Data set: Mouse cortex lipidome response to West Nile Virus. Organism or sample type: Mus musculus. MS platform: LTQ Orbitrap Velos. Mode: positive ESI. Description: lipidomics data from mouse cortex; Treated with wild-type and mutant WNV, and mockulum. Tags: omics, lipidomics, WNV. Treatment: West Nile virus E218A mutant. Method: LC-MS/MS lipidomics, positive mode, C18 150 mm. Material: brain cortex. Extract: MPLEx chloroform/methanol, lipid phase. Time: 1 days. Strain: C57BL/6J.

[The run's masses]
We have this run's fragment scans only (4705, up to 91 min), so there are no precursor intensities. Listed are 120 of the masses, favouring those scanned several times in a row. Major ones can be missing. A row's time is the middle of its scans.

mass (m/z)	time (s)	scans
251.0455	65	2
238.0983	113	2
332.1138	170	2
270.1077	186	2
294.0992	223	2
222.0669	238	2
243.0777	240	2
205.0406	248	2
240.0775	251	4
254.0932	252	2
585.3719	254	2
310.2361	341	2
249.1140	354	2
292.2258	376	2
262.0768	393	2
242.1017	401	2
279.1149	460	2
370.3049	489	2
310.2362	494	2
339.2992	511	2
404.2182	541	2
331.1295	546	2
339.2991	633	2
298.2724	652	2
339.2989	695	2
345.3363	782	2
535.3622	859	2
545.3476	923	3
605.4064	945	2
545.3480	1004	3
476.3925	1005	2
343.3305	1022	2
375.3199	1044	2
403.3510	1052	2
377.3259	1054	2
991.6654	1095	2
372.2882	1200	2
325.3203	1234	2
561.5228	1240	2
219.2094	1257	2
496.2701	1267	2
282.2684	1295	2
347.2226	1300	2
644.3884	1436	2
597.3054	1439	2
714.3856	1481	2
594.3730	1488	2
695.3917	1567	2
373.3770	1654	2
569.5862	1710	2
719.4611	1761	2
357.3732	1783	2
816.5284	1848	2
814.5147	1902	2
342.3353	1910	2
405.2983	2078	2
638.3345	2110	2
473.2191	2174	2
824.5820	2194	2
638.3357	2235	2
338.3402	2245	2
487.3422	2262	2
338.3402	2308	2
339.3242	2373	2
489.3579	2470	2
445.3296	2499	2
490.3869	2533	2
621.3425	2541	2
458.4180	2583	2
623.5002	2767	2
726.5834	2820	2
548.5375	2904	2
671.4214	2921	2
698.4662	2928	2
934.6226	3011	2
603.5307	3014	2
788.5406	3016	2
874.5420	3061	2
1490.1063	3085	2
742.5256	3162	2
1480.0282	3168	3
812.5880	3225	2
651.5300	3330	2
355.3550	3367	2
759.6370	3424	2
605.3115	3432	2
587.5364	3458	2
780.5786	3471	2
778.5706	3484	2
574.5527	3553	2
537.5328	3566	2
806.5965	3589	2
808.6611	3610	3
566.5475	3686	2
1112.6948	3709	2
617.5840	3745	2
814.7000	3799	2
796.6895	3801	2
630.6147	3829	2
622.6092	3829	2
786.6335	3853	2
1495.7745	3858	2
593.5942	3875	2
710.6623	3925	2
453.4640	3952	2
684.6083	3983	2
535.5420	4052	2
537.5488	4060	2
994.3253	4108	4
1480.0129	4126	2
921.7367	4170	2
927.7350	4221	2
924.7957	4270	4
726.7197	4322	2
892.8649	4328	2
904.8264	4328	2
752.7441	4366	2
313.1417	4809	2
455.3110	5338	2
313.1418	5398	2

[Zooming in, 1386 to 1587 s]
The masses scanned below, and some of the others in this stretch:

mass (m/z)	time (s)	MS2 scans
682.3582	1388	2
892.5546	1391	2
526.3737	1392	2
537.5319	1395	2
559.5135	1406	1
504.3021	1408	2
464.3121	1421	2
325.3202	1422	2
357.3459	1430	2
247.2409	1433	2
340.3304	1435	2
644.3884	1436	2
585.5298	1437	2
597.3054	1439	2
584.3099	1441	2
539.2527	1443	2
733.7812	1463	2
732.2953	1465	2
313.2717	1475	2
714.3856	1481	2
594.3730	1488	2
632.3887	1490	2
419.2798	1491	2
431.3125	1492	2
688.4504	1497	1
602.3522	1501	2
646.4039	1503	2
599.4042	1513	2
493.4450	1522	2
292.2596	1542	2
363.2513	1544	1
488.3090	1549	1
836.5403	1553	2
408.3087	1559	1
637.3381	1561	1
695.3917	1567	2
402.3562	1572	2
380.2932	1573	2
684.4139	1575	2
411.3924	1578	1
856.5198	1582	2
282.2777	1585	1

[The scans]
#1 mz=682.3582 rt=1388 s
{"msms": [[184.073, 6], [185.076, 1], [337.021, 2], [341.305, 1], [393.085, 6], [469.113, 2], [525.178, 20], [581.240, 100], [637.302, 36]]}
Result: Candidate ion formulas, none certain: C35H56NO10S+, score 0.10. Precursor loses C2H7N to 637.302.

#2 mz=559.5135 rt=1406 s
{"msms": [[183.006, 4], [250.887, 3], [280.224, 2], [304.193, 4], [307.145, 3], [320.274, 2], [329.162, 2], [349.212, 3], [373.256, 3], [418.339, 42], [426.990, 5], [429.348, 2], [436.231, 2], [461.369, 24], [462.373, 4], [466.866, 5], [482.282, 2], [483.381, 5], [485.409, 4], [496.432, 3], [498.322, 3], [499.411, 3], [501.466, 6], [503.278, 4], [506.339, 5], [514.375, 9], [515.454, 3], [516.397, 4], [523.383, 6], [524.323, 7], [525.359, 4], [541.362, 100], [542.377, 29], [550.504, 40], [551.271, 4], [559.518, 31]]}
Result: Best ion formula, uncertain: C34H68N2NaO2+. Another ion of the same compound would help confirm this. Some main peaks are unassigned, so the spectrum may be mixed.

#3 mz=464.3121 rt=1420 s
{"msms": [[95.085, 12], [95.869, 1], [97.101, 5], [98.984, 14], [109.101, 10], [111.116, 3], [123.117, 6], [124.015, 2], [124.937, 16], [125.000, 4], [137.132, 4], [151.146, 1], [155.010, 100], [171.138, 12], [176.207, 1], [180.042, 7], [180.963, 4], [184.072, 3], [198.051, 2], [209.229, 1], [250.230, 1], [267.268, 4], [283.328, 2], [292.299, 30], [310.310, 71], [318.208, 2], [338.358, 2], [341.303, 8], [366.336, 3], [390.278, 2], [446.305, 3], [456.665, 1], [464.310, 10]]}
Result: Likely formula C23H46NO6P ([M+H]+, ion C23H47NO6P+). Confidence 0.77. Class: Glycerophospholipids.
Annotated peaks: 95.085 = C7H11+; 97.101 = C7H13+; 98.984 = H4O4P+; 109.101 = C8H13+; 123.117 = C9H15+; 137.132 = C10H17+; 155.010 = C3H8O5P+; 171.138 = C10H19O2+; 180.042 = C5H11NO4P+; 292.299 = C20H38N+; 310.310 = C20H40NO+; 341.303 = C21H41O3+; 464.310 = C23H47NO6P+ (precursor)

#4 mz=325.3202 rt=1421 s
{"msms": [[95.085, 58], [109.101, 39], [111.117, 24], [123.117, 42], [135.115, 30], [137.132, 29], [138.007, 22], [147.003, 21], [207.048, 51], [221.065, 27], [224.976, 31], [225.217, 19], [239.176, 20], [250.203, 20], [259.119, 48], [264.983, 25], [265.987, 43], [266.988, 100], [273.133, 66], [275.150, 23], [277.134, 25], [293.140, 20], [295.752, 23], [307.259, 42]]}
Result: By mass alone: 137.132 C10H17+, 123.117 C9H15+, 109.101 C8H13+, 95.085 C7H11+.

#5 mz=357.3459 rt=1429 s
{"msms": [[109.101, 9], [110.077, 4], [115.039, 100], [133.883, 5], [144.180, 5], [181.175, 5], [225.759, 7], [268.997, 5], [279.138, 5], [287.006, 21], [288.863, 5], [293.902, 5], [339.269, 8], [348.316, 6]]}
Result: By mass alone: 115.039 C5H7O3+, 109.101 C8H13+.

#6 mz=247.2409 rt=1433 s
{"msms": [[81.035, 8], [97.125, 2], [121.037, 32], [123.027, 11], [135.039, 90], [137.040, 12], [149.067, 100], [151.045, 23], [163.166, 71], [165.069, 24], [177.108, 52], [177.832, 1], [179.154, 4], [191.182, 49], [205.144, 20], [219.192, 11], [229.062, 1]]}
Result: The ion is C18H31+. A better scan would help confirm this. Some main peaks are unassigned, so the spectrum may be mixed.

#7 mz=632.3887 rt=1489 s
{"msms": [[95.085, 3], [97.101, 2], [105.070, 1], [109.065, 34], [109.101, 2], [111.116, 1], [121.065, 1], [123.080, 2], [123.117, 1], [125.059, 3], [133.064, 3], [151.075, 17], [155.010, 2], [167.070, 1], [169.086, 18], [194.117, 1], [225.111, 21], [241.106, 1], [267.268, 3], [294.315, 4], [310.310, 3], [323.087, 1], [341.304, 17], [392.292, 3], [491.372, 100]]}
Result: The ion is C32H59NO9P+. Confidence 0.92. Class: Glycerophospholipids.
Annotated peaks: 109.065 = C7H9O+; 151.075 = C9H11O2+; 169.086 = C9H13O3+; 225.111 = C12H17O4+; 341.304 = C21H41O3+; 491.372 = C30H51O5+

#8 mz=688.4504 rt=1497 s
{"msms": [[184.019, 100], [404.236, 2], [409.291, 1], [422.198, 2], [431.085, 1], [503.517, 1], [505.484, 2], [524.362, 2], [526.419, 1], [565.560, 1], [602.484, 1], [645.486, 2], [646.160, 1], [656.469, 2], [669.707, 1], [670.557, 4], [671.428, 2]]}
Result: Candidate ion formulas, none certain: C35H66N3O8S+, score 0.12.

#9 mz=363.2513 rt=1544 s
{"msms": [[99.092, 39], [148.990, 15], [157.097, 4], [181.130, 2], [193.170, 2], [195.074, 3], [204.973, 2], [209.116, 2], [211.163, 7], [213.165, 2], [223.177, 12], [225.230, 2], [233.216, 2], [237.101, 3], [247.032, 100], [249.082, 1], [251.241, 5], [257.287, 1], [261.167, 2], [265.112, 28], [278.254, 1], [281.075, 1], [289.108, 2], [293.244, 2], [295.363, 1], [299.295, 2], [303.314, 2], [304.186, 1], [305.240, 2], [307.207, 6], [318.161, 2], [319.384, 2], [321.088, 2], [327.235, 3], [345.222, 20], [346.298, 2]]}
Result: Best ion formula, uncertain: C22H35O4+. A better scan would help confirm this. Some main peaks are unassigned, so the spectrum may be mixed.

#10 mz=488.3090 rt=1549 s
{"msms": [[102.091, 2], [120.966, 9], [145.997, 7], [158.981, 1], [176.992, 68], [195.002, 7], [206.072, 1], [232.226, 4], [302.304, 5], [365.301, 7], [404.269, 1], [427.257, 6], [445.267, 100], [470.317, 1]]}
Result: Probably LPE O-18:1, C23H48NO6P, as [M+Na]+. Confidence 0.72.
Annotated peaks: 145.997 = C2H6NNaO3P+; 176.992 = C3H7NaO5P+; 195.002 = C3H9NaO6P+; 302.304 = C18H40NO2+; 365.301 = C21H42NaO3+; 427.257 = C21H41NaO5P+; 445.267 = C21H43NaO6P+

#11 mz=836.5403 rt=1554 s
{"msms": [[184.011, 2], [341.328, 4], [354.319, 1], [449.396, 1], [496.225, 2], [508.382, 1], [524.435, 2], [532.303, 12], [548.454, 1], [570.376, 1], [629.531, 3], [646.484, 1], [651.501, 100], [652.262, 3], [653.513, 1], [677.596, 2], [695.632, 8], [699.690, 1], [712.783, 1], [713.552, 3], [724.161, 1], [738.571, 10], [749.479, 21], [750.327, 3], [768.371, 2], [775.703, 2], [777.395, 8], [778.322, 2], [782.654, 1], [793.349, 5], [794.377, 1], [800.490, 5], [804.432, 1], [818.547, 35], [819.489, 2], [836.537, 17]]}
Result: The ion is C46H79NO10P+. A better scan would help confirm this.

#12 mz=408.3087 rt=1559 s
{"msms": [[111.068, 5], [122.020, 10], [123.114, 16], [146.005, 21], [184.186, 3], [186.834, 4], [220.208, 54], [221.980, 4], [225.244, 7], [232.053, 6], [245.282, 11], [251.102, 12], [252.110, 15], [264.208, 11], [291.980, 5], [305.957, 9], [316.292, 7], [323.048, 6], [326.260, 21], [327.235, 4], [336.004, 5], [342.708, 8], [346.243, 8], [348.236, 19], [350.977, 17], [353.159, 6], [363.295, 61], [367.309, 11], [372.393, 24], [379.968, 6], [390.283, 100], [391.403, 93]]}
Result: Best ion formula, uncertain: C24H42NO4+. Some main peaks are unassigned, so the spectrum may be mixed.

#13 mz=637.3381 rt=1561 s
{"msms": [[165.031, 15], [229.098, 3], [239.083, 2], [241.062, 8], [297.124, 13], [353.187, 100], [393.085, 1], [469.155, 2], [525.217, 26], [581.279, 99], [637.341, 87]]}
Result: Candidate ion formulas, none certain: C34H55O7P2+, score 0.62. The first would be C34H54O7P2 as [M+H]+. Assuming C34H55O7P2+: fragment formulas: 581.279 C30H47O7P2+, 525.217 C26H39O7P2+, 353.187 C19H30O4P+, 297.124 C15H22O4P+, 241.062 C11H14O4P+, 165.031 C5H10O4P+. Precursor loses C4H8 to 581.279.

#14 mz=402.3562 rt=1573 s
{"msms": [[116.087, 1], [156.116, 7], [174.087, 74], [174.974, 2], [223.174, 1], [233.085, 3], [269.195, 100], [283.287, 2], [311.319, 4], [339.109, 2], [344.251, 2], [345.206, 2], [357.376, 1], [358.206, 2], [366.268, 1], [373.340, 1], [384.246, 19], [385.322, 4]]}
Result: The ion is C23H48NO4+. A better scan would help confirm this. Some main peaks are unassigned, so the spectrum may be mixed.

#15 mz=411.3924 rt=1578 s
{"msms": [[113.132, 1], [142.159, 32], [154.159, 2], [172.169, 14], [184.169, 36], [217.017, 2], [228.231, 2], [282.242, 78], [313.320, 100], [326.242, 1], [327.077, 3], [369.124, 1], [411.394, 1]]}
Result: Likely formula C25H50N2O2 ([M+H]+, ion C25H51N2O2+). Confidence 0.72. Class: Fatty Acyls.
Annotated peaks: 142.159 = C9H20N+; 172.169 = C10H22NO+; 184.169 = C11H22NO+; 282.242 = C17H32NO2+; 313.320 = C19H41N2O+; 411.394 = C25H51N2O2+ (precursor)

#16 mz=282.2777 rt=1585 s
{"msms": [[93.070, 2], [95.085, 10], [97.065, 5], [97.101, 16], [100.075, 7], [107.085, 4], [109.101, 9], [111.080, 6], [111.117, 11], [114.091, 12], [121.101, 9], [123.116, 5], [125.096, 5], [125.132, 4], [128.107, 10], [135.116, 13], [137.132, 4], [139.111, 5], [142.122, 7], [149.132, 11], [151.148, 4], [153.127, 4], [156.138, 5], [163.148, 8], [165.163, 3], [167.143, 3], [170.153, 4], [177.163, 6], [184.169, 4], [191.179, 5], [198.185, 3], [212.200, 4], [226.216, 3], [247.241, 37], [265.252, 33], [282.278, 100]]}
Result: Tentatively the lipid FA 18:1 amide (C18H35NO, [M+H]+). Confidence 0.53.
Annotated peaks: 93.070 = C7H9+; 95.085 = C7H11+; 97.065 = C6H9O+; 97.101 = C7H13+; 100.075 = C5H10NO+; 107.085 = C8H11+; 109.101 = C8H13+; 111.080 = C7H11O+; 111.117 = C8H15+; 114.091 = C6H12NO+; 121.101 = C9H13+; 123.116 = C9H15+; 125.096 = C8H13O+; 125.132 = C9H17+; 128.107 = C7H14NO+; 135.116 = C10H15+; 137.132 = C10H17+; 139.111 = C9H15O+; 142.122 = C8H16NO+; 149.132 = C11H17+; 151.148 = C11H19+; 153.127 = C10H17O+; 156.138 = C9H18NO+; 165.163 = C12H21+; 167.143 = C11H19O+; 170.153 = C10H20NO+; 184.169 = C11H22NO+; 198.185 = C12H24NO+; 212.200 = C13H26NO+; 226.216 = C14H28NO+; 247.241 = C18H31+; 265.252 = C18H33O+; 282.278 = C18H36NO+ (precursor)

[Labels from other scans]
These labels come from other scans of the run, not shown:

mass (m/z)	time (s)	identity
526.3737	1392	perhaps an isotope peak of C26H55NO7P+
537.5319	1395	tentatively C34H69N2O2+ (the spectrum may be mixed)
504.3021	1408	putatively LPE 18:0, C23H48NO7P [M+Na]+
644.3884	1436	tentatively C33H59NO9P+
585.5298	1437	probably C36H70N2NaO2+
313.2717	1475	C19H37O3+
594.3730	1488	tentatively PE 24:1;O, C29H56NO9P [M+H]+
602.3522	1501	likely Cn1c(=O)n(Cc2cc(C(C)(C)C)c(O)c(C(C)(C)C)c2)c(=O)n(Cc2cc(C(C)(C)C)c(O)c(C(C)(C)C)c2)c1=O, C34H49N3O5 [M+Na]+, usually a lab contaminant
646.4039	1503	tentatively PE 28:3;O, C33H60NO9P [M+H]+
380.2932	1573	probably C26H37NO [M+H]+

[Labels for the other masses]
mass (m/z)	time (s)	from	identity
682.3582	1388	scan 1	unknown
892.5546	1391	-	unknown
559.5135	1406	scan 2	tentatively C34H68N2NaO2+ (the spectrum may be mixed)
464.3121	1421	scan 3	probably C23H46NO6P [M+H]+
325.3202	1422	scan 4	unknown
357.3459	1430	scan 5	unknown
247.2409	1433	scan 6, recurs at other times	probably C18H31+ (the spectrum may be mixed) (perhaps background, or a peak's tail)
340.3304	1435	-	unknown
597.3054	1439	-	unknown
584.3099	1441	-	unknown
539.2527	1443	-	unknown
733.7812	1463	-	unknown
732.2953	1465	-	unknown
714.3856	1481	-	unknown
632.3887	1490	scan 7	C32H59NO9P+
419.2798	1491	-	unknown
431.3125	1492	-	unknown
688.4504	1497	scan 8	unknown
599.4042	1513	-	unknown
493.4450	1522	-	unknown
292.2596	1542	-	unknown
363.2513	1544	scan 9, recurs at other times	tentatively C22H35O4+ (the spectrum may be mixed) (perhaps background, or a peak's tail)
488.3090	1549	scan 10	likely LPE O-18:1, C23H48NO6P [M+Na]+
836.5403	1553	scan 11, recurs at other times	probably C46H79NO10P+ (perhaps background, or a peak's tail)
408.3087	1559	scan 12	tentatively C24H42NO4+ (the spectrum may be mixed)
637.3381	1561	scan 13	unknown
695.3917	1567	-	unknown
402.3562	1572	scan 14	probably C23H48NO4+ (the spectrum may be mixed)
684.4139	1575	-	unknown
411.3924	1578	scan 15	probably C25H50N2O2 [M+H]+
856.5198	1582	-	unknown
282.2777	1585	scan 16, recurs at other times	tentatively FA 18:1 amide, C18H35NO [M+H]+, usually a lab contaminant (perhaps background, or a peak's tail)